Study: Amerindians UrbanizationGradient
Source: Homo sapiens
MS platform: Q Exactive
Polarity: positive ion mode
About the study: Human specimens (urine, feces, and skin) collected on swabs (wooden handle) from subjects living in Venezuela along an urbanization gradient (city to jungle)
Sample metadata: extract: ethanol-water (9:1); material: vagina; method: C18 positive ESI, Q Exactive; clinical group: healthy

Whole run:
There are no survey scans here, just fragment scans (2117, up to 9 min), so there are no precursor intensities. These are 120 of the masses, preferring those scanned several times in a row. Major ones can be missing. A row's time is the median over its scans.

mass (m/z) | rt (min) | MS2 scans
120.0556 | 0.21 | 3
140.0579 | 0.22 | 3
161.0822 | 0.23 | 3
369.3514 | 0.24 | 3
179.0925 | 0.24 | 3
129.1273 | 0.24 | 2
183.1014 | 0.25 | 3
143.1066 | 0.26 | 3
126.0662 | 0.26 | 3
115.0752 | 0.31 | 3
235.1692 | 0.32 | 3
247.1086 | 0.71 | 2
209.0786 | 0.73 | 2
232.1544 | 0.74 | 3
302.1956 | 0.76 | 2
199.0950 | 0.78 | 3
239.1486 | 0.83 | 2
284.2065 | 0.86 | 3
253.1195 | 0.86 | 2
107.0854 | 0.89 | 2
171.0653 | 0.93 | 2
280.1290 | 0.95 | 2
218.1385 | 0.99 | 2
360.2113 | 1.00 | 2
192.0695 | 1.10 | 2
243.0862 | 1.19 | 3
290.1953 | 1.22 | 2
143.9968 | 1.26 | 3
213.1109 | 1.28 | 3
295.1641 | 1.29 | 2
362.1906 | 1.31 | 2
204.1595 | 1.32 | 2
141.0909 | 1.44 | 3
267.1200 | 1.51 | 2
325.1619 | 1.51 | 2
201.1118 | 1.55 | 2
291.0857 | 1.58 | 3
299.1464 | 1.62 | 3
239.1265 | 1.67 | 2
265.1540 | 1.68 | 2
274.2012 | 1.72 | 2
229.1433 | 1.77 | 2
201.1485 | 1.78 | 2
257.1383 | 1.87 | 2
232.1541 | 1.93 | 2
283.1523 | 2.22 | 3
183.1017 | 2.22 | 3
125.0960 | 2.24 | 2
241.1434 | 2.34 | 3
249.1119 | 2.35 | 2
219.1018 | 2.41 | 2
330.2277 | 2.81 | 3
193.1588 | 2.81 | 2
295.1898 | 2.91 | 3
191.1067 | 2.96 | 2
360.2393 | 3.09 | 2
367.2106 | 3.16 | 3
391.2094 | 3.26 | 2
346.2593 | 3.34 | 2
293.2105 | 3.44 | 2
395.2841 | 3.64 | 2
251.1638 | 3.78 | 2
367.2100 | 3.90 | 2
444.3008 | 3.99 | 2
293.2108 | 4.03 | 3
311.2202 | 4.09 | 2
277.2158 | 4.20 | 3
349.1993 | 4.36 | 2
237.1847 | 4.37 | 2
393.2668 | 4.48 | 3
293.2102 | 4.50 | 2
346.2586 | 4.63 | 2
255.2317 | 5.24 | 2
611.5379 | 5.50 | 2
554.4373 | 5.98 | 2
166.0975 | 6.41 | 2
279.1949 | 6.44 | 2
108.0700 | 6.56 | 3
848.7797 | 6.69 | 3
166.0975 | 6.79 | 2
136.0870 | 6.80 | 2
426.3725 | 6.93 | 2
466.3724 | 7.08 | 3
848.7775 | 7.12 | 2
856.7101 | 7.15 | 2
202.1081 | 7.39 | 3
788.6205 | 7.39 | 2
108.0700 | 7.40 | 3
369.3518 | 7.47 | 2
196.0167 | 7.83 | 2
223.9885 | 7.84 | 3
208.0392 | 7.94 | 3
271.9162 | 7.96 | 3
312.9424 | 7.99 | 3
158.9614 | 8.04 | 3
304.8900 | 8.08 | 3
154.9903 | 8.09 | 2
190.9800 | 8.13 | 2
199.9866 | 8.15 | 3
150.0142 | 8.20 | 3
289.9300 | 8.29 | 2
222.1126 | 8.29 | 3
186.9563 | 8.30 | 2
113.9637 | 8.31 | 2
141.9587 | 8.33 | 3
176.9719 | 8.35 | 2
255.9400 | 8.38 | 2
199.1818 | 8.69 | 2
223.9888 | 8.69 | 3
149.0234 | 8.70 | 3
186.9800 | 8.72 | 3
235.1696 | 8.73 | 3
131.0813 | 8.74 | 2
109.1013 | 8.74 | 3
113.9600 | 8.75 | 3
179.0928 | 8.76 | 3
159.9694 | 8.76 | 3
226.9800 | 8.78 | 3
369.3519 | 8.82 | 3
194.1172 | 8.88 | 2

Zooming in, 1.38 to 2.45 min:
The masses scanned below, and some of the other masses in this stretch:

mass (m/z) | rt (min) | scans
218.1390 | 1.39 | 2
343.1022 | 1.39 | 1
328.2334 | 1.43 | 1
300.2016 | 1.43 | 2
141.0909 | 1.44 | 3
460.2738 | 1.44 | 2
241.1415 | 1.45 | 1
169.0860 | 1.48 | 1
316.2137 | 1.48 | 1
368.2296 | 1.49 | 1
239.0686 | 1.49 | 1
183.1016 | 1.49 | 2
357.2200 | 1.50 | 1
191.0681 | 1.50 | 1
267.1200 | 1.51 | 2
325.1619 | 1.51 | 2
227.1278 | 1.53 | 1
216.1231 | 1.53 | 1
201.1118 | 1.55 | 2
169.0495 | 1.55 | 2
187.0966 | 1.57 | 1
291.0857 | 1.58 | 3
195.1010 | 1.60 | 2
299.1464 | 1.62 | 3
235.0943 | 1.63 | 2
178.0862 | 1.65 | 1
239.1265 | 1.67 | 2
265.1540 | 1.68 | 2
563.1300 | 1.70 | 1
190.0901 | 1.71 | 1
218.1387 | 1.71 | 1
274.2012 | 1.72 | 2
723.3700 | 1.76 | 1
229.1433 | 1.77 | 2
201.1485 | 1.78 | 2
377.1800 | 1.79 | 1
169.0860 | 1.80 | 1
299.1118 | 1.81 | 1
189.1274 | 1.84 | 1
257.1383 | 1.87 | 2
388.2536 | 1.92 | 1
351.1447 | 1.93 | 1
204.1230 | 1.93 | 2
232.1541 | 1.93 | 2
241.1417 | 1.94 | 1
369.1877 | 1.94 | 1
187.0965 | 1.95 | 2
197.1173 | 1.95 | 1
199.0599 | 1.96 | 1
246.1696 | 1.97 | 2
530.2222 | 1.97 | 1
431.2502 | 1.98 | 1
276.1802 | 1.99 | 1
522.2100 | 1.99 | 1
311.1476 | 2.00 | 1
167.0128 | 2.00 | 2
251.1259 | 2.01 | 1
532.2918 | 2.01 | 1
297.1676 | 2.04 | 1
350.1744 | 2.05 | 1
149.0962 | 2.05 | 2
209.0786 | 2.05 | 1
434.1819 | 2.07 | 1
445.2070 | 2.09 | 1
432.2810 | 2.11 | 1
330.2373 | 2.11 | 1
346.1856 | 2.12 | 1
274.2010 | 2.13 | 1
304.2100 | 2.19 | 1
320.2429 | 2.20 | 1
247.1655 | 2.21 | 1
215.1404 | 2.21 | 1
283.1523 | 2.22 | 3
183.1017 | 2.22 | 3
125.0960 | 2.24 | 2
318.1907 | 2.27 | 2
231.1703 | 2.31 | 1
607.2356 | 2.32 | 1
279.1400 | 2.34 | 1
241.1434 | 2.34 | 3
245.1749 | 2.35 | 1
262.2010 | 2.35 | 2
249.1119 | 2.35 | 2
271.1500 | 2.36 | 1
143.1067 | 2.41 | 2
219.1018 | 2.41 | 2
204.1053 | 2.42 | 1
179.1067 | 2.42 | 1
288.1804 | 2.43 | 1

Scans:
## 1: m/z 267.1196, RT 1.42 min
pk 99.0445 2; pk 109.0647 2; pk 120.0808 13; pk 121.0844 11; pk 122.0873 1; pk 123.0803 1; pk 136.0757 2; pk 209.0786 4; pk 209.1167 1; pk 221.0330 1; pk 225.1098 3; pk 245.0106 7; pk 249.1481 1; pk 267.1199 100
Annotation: Losses from the precursor: C2H2O to 225.1098. Small ions: 99.0445 C5H7O2+.

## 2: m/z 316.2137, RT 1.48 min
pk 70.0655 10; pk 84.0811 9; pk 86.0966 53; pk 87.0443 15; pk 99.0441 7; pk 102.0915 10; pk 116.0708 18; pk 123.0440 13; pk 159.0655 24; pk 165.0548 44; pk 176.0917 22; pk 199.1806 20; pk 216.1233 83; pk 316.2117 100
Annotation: Best ion formula, uncertain: C16H30NO5+. A better scan would help confirm this. (p = 0.72).
Candidates for C16H29NO5 [M+H]+, with the chance of each: COC(=O)CCC(=O)OCCN1C(C)(C)CC(O)CC1(C)C: 0.31; C=C(CC(=O)OC)OOCCN1C(C)(C)CC(O)CC1(C)C: 0.04; none of these: 0.65
Assigned peaks: 316.2117: precursor; 216.1233: C10H18NO4+; 176.0917: C7H14NO4+; 165.0548: C9H9O3+; 159.0655: C7H11O4+; 123.0440: C7H7O2+; 116.0708: C5H10NO2+; 102.0915: C5H12NO+; 99.0441: C5H7O2+; 87.0443: C4H7O2+; 86.0966: C5H12N+; 84.0811: C5H10N+; 70.0655: C4H8N+

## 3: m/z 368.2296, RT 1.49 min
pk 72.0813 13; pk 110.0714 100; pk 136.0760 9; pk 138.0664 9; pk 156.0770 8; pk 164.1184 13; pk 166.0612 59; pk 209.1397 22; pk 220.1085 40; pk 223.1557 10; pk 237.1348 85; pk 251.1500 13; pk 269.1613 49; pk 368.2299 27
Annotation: Tentatively CC(C)CC(NC(=O)C(Cc1cnc[nH]1)NC(=O)C(N)C(C)C)C(=O)O or a related isomer (C17H29N5O4, [M+H]+). (p = 0.52). Likely class: Polypeptides.
Candidates for C17H29N5O4 [M+H]+, with the chance of each: CCC(C)C(NC(=O)C(Cc1cnc[nH]1)NC(=O)C(N)C(C)C)C(=O)O: 0.12; CC(C)CC(NC(=O)C(Cc1cnc[nH]1)NC(=O)C(N)C(C)C)C(=O)O: 0.12; none of these: 0.76
Assigned peaks: 368.2299: precursor; 269.1613: C12H21N4O3+ (loss of C5H9NO); 251.1500: C12H19N4O2+; 237.1348: C11H17N4O2+; 223.1557: C11H19N4O+; 220.1085: C11H14N3O2+; 209.1397: C10H17N4O+; 166.0612: C7H8N3O2+; 164.1184: C9H14N3+; 156.0770: C6H10N3O2+; 138.0664: C6H8N3O+; 136.0760: C8H10NO+; 110.0714: C5H8N3+; 72.0813: C4H10N+

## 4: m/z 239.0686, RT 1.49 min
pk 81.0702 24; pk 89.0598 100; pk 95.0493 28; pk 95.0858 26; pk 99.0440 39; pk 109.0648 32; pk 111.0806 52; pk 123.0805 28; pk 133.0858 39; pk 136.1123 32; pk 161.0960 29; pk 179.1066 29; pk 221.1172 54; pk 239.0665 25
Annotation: Small ions: 111.0806 C7H11O+, 95.0858 C7H11+, 95.0493 C6H7O+, 89.0598 C4H9O2+, 81.0702 C6H9+.

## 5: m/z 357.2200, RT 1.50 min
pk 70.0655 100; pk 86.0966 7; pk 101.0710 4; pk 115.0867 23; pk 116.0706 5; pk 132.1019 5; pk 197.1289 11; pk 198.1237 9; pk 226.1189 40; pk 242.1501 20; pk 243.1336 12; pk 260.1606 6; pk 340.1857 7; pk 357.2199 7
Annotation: Small ions: 115.0867 C5H11N2O+, 86.0966 C5H12N+, 70.0655 C4H8N+.

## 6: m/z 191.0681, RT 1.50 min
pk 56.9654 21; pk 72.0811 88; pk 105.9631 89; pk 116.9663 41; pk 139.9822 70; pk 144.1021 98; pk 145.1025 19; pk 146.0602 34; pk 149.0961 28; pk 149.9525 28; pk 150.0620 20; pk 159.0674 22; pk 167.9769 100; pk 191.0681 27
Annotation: Small ions: 72.0811 C4H10N+.

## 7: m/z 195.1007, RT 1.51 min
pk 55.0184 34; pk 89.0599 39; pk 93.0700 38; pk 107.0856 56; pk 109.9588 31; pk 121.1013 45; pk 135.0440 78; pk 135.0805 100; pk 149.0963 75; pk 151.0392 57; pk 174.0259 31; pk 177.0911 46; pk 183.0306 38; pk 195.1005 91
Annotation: Losses from the precursor: H2O to 177.0911, CH2O2 to 149.0963, C2H4O2 to 135.0805. Small ions: 149.0963 C10H13O+, 107.0856 C8H11+, 93.0700 C7H9+, 89.0599 C4H9O2+, 55.0184 C3H3O+.

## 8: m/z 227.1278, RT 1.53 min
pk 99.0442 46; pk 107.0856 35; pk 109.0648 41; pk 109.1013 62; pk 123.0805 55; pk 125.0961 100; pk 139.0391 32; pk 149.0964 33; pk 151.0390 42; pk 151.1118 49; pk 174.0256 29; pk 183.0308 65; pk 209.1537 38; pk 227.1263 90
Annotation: Small ions: 149.0964 C10H13O+, 139.0391 C7H7O3+, 109.1013 C8H13+, 107.0856 C8H11+, 99.0442 C5H7O2+.

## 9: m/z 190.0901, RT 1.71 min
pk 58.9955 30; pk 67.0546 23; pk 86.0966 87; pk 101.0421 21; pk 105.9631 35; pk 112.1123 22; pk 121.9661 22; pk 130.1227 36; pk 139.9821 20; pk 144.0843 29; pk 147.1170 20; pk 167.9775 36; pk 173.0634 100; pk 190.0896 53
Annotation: C8H16NO2S+; most likely C8H15NO2S as [M+H]+. No structure assigned. (p = 0.80).
Assigned peaks: 190.0896: precursor; 173.0634: C8H13O2S+ (loss of NH3); 144.0843: C7H14NS+ (loss of CH2O2); 130.1227: C7H16NO+ (loss of COS); 112.1123: C7H14N+ (loss of CH2O2S); 101.0421: C5H9S+ (loss of C3H7NO2); 86.0966: C5H12N+; 67.0546: C5H7+; 58.9955: C2H3S+

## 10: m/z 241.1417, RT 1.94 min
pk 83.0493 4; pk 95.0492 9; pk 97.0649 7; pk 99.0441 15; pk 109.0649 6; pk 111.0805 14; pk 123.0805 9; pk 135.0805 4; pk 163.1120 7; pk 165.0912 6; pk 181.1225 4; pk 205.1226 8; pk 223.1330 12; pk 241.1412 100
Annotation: C11H22NaO4+; most likely C11H22O4 as [M+Na]+. No structure assigned. This ion alone may not settle the call. (p = 0.85).
Assigned peaks: 241.1412: precursor; 181.1225: C11H17O2+; 163.1120: C11H15O+; 135.0805: C9H11O+; 111.0805: C7H11O+; 109.0649: C7H9O+; 99.0441: C5H7O2+; 97.0649: C6H9O+; 95.0492: C6H7O+; 83.0493: C5H7O+

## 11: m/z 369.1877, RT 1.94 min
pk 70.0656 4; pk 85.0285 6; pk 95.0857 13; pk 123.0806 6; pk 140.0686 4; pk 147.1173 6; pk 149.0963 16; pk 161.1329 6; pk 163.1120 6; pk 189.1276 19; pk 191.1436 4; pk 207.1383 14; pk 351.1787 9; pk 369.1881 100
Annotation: Losses from the precursor: H2O to 351.1787. Small ions: 163.1120 C11H15O+, 161.1329 C12H17+, 149.0963 C10H13O+, 147.1173 C11H15+, 95.0857 C7H11+, 85.0285 C4H5O2+, 70.0656 C4H8N+. Tentative formulas, best first: C14H29N2O9+ 0.23.

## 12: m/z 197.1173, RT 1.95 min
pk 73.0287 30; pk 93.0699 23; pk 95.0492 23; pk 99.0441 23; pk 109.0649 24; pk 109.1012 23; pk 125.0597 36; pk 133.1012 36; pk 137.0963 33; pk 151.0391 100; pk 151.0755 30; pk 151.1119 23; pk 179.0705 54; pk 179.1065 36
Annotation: Ion formula C11H17O3+; adduct and structure open. (p = 1.00).
Assigned peaks: 179.1065: C11H15O2+ (loss of H2O); 151.1119: C10H15O+ (loss of CH2O2); 151.0755: C9H11O2+ (loss of C2H6O); 137.0963: C9H13O+ (loss of C2H4O2); 125.0597: C7H9O2+ (loss of C4H8O); 109.1012: C8H13+ (loss of C3H4O3); 109.0649: C7H9O+ (loss of C4H8O2); 99.0441: C5H7O2+ (loss of C6H10O); 95.0492: C6H7O+; 93.0699: C7H9+; 73.0287: C3H5O2+

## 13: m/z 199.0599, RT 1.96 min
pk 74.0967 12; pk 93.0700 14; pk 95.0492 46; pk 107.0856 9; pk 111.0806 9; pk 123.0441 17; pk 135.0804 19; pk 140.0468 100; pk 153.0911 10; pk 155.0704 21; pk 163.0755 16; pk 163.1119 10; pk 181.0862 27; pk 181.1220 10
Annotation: Tentatively Syringic acid, COc1cc(C(=O)O)cc(OC)c1O or a related isomer (C9H10O5, [M+H]+). (p = 0.51). Likely class: Benzene and substituted derivatives.
Candidates for C9H10O5 [M+H]+, with the chance of each: Syringic acid, COc1cc(C(=O)O)cc(OC)c1O: 0.29; 3-Hydroxy-4,5-dimethoxybenzoic acid, COc1cc(C(=O)O)cc(O)c1OC: 0.16; none of these: 0.55
Assigned peaks: 155.0704: C8H11O3+ (loss of CO2); 140.0468: C7H8O3+•; 123.0441: C7H7O2+ (loss of C2H4O3); 111.0806: C7H11O+ (loss of C2O4); 95.0492: C6H7O+; 93.0700: C7H9+

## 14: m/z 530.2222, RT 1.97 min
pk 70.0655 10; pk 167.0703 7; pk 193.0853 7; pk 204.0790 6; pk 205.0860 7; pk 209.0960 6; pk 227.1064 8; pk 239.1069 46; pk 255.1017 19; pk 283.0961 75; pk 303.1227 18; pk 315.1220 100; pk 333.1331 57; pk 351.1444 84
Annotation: Best ion formula, uncertain: C24H36NO12+. (p = 0.59).
Assigned peaks: 351.1444: C18H23O7+; 333.1331: C18H21O6+; 303.1227: C17H19O5+; 283.0961: C17H15O4+; 255.1017: C16H15O3+; 239.1069: C16H15O2+; 227.1064: C15H15O2+; 209.0960: C15H13O+; 205.0860: C12H13O3+; 193.0853: C11H13O3+; 167.0703: C9H11O3+

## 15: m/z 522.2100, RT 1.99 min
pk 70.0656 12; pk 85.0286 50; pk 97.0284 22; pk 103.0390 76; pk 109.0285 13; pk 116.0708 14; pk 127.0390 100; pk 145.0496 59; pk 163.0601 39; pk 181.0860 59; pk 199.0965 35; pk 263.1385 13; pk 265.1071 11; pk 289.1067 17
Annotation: Small ions: 116.0708 C5H10NO2+, 109.0285 C6H5O2+, 103.0390 C4H7O3+, 85.0286 C4H5O2+, 70.0656 C4H8N+.

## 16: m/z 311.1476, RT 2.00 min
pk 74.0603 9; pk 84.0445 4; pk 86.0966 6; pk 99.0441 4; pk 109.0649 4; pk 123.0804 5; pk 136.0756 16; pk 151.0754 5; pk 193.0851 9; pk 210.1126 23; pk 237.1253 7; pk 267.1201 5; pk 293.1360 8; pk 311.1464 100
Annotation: Small ions: 86.0966 C5H12N+, 84.0445 C4H6NO+, 74.0603 C3H8NO+. Tentative formulas, best first: C15H20N4NaO2+ 0.11.

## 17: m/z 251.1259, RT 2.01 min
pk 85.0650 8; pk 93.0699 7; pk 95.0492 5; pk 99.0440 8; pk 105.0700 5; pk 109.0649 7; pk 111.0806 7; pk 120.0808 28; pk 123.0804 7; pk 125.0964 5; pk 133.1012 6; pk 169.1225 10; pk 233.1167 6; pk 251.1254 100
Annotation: Losses from the precursor: H2O to 233.1167. Small ions: 120.0808 C8H10N+, 111.0806 C7H11O+, 95.0492 C6H7O+, 93.0699 C7H9+, 85.0650 C5H9O+.

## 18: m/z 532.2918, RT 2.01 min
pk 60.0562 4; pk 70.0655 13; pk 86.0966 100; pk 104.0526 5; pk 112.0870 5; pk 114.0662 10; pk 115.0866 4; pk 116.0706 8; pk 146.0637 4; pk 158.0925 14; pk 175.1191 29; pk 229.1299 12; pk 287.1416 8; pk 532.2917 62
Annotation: C22H42N7O6S+; most likely C22H41N7O6S as [M+H]+. No structure assigned. (p = 0.73).
Assigned peaks: 532.2917: precursor; 287.1416: C13H23N2O3S+; 229.1299: C9H17N4O3+; 175.1191: C6H15N4O2+; 158.0925: C6H12N3O2+; 146.0637: C6H12NOS+; 116.0706: C5H10NO2+; 115.0866: C5H11N2O+; 114.0662: C4H8N3O+; 112.0870: C5H10N3+; 104.0526: C4H10NS+; 86.0966: C5H12N+; 70.0655: C4H8N+

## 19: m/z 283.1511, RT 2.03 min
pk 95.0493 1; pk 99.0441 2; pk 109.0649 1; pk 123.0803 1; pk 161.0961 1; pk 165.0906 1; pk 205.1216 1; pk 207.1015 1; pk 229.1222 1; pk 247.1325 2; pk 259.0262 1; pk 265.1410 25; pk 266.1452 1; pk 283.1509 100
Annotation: C13H24NaO5+; most likely C13H24O5 as [M+Na]+. No structure assigned. (p = 0.80).
Assigned peaks: 283.1509: precursor; 265.1410: C13H22NaO4+ (loss of H2O); 205.1216: C13H17O2+; 99.0441: C5H7O2+

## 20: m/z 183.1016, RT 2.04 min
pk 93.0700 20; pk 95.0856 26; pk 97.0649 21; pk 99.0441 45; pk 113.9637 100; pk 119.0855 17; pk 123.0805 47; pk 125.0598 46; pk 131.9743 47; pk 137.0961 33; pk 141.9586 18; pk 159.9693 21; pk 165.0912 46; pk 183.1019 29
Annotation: C10H15O3+; most likely C10H14O3 as [M+H]+. No structure assigned. (p = 0.79).
Assigned peaks: 183.1019: precursor; 165.0912: C10H13O2+ (loss of H2O); 137.0961: C9H13O+ (loss of CH2O2); 125.0598: C7H9O2+ (loss of C3H6O); 119.0855: C9H11+ (loss of CH2O2 + H2O); 99.0441: C5H7O2+ (loss of C5H8O); 97.0649: C6H9O+ (loss of C4H6O2); 95.0856: C7H11+ (loss of C3H4O3); 93.0700: C7H9+ (loss of C3H6O3)

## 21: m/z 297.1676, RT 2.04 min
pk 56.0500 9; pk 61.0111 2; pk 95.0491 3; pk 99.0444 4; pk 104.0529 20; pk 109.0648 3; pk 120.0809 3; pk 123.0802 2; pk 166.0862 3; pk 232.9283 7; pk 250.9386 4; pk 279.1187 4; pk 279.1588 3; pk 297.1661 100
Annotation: Small ions: 120.0809 C8H10N+, 99.0444 C5H7O2+, 56.0500 C3H6N+.

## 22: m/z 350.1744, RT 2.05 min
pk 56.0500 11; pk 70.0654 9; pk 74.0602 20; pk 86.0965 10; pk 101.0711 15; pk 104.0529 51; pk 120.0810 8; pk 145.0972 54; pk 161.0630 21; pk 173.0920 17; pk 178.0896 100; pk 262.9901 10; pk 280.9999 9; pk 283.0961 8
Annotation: C14H28N3O5S+; most likely C14H27N3O5S as [M+H]+. No structure assigned. (p = 0.99). Likely class: Carboxylic acids and derivatives.
Candidates for C14H27N3O5S [M+H]+, with the chance of each: CCOC(=O)C(CCSC)NC(=O)C(C)NC(=O)C(N)C(C)O (in silico): 0.20; none of these: 0.80
Assigned peaks: 178.0896: C7H16NO2S+; 173.0920: C7H13N2O3+; 161.0630: C7H13O2S+; 145.0972: C6H13N2O2+; 120.0810: C8H10N+; 104.0529: C4H10NS+; 101.0711: C4H9N2O+; 86.0965: C5H12N+; 74.0602: C3H8NO+; 70.0654: C4H8N+; 56.0500: C3H6N+

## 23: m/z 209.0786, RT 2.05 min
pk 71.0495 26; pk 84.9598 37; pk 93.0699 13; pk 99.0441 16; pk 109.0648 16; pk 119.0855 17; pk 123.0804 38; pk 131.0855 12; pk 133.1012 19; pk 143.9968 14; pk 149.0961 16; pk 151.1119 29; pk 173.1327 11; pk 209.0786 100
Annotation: Best ion formula, uncertain: C9H14NaO4+. (p = 0.56).
Assigned peaks: 209.0786: precursor; 109.0648: C7H9O+; 99.0441: C5H7O2+; 93.0699: C7H9+; 71.0495: C4H7O+

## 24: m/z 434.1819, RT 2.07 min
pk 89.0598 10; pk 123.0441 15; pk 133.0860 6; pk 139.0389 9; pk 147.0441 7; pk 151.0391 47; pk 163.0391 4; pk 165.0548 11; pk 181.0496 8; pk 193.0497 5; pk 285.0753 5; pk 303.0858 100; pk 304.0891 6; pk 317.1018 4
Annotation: Best ion formula, uncertain: C22H28NO8+. (p = 0.66).
Assigned peaks: 303.0858: C16H15O6+; 285.0753: C16H13O5+; 193.0497: C10H9O4+; 181.0496: C9H9O4+; 165.0548: C9H9O3+; 163.0391: C9H7O3+; 151.0391: C8H7O3+; 147.0441: C9H7O2+; 139.0389: C7H7O3+; 123.0441: C7H7O2+; 89.0598: C4H9O2+

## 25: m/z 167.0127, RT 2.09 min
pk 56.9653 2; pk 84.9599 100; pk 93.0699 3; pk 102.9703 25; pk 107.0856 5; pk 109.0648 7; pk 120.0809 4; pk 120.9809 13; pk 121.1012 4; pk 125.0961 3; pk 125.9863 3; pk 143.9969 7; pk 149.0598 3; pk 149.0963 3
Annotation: Likely inorganic or metal-containing ion. (p = 0.80)

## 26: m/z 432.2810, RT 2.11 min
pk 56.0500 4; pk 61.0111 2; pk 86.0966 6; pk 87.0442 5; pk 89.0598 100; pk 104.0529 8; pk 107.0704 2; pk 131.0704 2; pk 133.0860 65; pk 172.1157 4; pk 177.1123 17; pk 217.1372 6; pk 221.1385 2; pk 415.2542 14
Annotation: [M+NH4]+ of C18H38O10, probably Nonaethylene glycol, OCCOCCOCCOCCOCCOCCOCCOCCOCCO. (p = 0.86). Likely class: Organooxygen compounds.
Candidates for C18H38O10 [M+NH4]+, with the chance of each: Nonaethylene glycol, OCCOCCOCCOCCOCCOCCOCCOCCOCCO: 0.86; none of these: 0.14
Assigned peaks: 415.2542: C18H39O10+ (loss of NH3); 177.1123: C8H17O4+ (*CCOCCOCCOCCO); 89.0598: C4H9O2+ (*CCOCCO); 87.0442: C4H7O2+

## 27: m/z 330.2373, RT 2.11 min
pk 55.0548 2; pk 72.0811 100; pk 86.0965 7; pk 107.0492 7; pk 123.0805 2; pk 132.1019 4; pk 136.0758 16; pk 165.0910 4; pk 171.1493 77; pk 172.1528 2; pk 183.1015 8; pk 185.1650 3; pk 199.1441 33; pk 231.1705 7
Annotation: C16H32N3O4+; most likely C16H31N3O4 as [M+H]+. No structure assigned. (p = 0.97).
Candidates for C16H31N3O4 [M+H]+, with the chance of each: Val-Val-Leu, CC(C)CC(NC(=O)C(NC(=O)C(N)C(C)C)C(C)C)C(=O)O: 0.29; Val-Val-Ile, CCC(C)C(NC(=O)C(NC(=O)C(N)C(C)C)C(C)C)C(=O)O: 0.18; none of these: 0.53
Assigned peaks: 231.1705: C11H23N2O3+ (loss of C5H9NO); 199.1441: C10H19N2O2+; 183.1015: C10H15O3+; 171.1493: C9H19N2O+; 136.0758: C8H10NO+; 132.1019: C6H14NO2+; 107.0492: C7H7O+; 86.0965: C5H12N+; 72.0811: C4H10N+

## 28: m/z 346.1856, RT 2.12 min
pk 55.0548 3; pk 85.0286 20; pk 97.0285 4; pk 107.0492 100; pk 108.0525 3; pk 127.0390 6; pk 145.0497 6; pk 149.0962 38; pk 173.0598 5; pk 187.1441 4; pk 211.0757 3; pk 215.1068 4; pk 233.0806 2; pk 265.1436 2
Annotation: Tentatively Rhododendrin, CC(CCc1ccc(O)cc1)OC1OC(CO)C(O)C(O)C1O or a related isomer (C16H24O7, [M+NH4]+). (p = 0.70). Likely class: Fatty Acyls.
Assigned peaks: 215.1068: C14H15O2+; 173.0598: C11H9O2+; 149.0962: C10H13O+; 145.0497: C6H9O4+; 127.0390: C6H7O3+; 107.0492: C7H7O+; 97.0285: C5H5O2+; 85.0286: C4H5O2+

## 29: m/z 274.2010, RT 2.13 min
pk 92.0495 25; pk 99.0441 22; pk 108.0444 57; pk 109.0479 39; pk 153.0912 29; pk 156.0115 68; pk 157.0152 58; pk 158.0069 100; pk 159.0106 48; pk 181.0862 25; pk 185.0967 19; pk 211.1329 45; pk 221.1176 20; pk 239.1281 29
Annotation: Best ion formula, uncertain: C14H28NO4+. A better scan would help confirm this. Much of the strong signal is not assigned to this ion.

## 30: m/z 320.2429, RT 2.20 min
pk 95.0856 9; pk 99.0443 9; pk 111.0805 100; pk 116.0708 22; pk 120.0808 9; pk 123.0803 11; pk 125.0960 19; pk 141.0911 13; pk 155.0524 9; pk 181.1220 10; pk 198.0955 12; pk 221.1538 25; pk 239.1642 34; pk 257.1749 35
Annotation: Ion formula C16H34NO5+; adduct and structure open. (p = 0.94).
Assigned peaks: 257.1749: C14H25O4+; 239.1642: C14H23O3+; 221.1538: C14H21O2+; 141.0911: C8H13O2+; 111.0805: C7H11O+; 99.0443: C5H7O2+; 95.0856: C7H11+

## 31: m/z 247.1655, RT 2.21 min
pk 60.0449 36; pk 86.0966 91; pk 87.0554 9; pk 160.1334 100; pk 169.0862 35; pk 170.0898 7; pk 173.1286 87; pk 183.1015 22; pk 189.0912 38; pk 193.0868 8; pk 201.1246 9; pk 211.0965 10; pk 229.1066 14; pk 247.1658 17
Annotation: C11H23N2O4+; most likely C11H22N2O4 as [M+H]+. No structure assigned. (p = 1.00). Likely class: Carboxylic acids and derivatives.
Assigned peaks: 247.1658: precursor; 201.1246: C9H17N2O3+ (loss of C2H6O); 183.1015: C10H15O3+; 173.1286: C8H17N2O2+ (loss of C3H6O2); 169.0862: C9H13O3+; 160.1334: C8H18NO2+ (loss of C3H5NO2); 87.0554: C3H7N2O+; 86.0966: C5H12N+; 60.0449: C2H6NO+

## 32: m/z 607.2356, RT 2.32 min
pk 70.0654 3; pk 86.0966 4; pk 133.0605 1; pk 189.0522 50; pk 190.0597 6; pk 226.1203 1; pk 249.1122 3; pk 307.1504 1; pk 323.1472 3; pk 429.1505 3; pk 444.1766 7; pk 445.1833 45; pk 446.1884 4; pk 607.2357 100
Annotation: C28H40NaO13+; most likely C28H40O13 as [M+Na]+. No structure assigned. (p = 0.96). Likely class: Lignan glycosides.
Candidates for C28H40O13 [M+Na]+, with the chance of each: COc1cc(CC(CO)C(CO)Cc2cc(OC)c(OC3OC(CO)C(O)C(O)C3O)c(OC)c2)cc(OC)c1O: 0.45; COCC(Cc1cc(OC)c(O)c(OC)c1)C(COC1OC(CO)C(O)C(O)C1O)Cc1cc(O)c(O)c(OC)c1: 0.04; COc1cc(CC(CO)C(COC2OC(CO)C(O)C(O)C2O)Cc2cc(OC)c(O)c(OC)c2)cc(OC)c1O: 0.03; none of these: 0.48
Assigned peaks: 607.2357: precursor; 445.1833: C22H30NaO8+; 444.1766: C22H29NaO8+•; 429.1505: C21H26NaO8+; 323.1472: C15H24NaO6+; 249.1122: C14H17O4+; 190.0597: C9H11NaO3+•; 189.0522: C9H10NaO3+

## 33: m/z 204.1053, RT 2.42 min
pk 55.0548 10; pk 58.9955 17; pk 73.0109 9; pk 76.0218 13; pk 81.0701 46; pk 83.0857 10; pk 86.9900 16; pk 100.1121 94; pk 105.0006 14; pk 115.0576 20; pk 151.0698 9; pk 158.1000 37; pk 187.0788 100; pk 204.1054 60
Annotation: C9H18NO2S+; most likely C9H17NO2S as [M+H]+. No structure assigned. (p = 0.99). Likely class: Carboxylic acids and derivatives.
Candidates for C9H17NO2S [M+H]+, with the chance of each: 2-pentyl-1,3-thiazolidine-4-carboxylic acid, CCCCCC1NC(C(=O)O)CS1: 0.27; 2-pentan-2-yl-1,3-thiazolidine-4-carboxylic acid, CCCC(C)C1NC(C(=O)O)CS1: 0.12; CC(C)CCC1NC(C(=O)O)CS1 (in silico): 0.04; CCC(C)CC1NC(C(=O)O)CS1 (in silico): 0.03; none of these: 0.54
Assigned peaks: 204.1054: precursor; 187.0788: C9H15O2S+ (loss of NH3); 158.1000: C8H16NS+ (loss of CH2O2); 115.0576: C6H11S+ (loss of C3H7NO2); 105.0006: C3H5O2S+ (loss of C6H13N); 100.1121: C6H14N+; 86.9900: C3H3OS+; 83.0857: C6H11+; 81.0701: C6H9+; 76.0218: C2H6NS+; 73.0109: C3H5S+; 58.9955: C2H3S+; 55.0548: C4H7+

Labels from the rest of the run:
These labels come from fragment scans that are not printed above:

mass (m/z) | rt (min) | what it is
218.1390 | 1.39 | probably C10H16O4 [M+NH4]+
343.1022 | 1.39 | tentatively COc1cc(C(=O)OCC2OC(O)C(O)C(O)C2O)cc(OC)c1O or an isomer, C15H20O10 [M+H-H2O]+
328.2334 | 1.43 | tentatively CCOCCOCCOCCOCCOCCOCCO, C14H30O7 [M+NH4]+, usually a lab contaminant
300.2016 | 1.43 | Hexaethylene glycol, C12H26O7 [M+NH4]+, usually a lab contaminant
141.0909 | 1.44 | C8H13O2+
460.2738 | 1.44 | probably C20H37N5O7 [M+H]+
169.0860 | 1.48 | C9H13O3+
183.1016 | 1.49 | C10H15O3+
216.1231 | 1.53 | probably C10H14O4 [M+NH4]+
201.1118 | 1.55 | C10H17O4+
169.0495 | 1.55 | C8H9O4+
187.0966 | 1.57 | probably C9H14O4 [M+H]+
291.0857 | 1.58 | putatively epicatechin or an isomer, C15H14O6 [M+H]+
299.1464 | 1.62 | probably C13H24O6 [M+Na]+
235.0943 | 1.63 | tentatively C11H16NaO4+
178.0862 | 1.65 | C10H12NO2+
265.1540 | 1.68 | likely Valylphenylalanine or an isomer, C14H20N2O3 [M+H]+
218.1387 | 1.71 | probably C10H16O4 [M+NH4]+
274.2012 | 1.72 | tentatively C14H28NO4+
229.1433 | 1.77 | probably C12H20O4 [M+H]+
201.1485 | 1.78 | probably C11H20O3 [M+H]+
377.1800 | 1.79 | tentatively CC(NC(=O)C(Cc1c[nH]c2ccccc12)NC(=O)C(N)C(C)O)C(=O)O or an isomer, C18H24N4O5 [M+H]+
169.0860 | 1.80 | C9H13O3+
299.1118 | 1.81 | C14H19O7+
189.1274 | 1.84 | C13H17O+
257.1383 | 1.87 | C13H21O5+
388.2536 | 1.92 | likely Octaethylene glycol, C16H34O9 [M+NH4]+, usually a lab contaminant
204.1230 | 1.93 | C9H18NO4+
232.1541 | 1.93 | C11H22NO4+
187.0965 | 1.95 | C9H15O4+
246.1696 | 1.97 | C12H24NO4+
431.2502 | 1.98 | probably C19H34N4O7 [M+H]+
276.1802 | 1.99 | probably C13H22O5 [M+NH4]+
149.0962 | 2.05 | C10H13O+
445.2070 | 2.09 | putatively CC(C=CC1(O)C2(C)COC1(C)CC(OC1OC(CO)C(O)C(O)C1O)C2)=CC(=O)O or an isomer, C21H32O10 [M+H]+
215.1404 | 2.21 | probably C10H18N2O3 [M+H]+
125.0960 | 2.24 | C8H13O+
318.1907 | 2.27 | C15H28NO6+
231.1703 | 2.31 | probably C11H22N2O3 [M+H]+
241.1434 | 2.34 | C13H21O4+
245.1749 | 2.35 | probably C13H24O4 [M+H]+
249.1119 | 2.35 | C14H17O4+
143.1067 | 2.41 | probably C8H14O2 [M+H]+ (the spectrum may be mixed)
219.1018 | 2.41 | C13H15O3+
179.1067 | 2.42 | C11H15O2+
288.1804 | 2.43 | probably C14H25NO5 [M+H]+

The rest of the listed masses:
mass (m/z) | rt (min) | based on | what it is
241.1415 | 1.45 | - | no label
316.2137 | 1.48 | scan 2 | tentatively C16H30NO5+
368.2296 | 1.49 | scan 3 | tentatively CC(C)CC(NC(=O)C(Cc1cnc[nH]1)NC(=O)C(N)C(C)C)C(=O)O or an isomer, C17H29N5O4 [M+H]+
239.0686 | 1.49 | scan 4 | no label
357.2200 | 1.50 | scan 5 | no label
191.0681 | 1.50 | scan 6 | no label
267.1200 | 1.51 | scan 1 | no label
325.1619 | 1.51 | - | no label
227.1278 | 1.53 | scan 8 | no label
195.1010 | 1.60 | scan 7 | no label
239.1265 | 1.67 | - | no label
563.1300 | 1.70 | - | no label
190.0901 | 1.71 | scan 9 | probably C8H15NO2S [M+H]+
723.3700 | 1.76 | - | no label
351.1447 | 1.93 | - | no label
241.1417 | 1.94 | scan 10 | probably C11H22O4 [M+Na]+
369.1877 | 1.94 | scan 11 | no label
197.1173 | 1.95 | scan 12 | C11H17O3+
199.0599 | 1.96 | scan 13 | tentatively Syringic acid or an isomer, C9H10O5 [M+H]+
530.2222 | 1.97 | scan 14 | tentatively C24H36NO12+
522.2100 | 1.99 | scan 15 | no label
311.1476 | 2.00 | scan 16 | no label
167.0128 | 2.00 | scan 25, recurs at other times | probably an inorganic or metal-containing ion (perhaps background, or a peak's tail)
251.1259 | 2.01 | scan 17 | no label
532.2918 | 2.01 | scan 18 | probably C22H41N7O6S [M+H]+
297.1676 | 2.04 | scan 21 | no label
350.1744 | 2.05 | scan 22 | probably C14H27N3O5S [M+H]+
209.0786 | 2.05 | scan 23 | tentatively C9H14NaO4+
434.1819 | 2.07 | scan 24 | tentatively C22H28NO8+
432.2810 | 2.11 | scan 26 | likely Nonaethylene glycol, C18H38O10 [M+NH4]+, usually a lab contaminant
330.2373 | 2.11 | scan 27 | probably C16H31N3O4 [M+H]+
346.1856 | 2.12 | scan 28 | tentatively Rhododendrin or an isomer, C16H24O7 [M+NH4]+
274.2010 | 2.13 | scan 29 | tentatively C14H28NO4+ (the spectrum may be mixed)
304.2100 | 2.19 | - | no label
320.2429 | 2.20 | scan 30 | C16H34NO5+
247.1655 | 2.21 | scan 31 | probably C11H22N2O4 [M+H]+
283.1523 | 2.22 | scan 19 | probably C13H24O5 [M+Na]+
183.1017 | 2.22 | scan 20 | probably C10H14O3 [M+H]+
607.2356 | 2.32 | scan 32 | probably C28H40O13 [M+Na]+
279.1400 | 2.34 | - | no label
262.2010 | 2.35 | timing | probably [M+NH4]+ of the molecule that gives 245.1749 (C13H24O4)
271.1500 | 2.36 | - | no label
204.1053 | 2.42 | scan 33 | probably C9H17NO2S [M+H]+

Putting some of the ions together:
- At 2.35 min, 2 masses probably come from one molecule, C13H24O4: 245.1749 [M+H]+ and 262.2010 [M+NH4]+.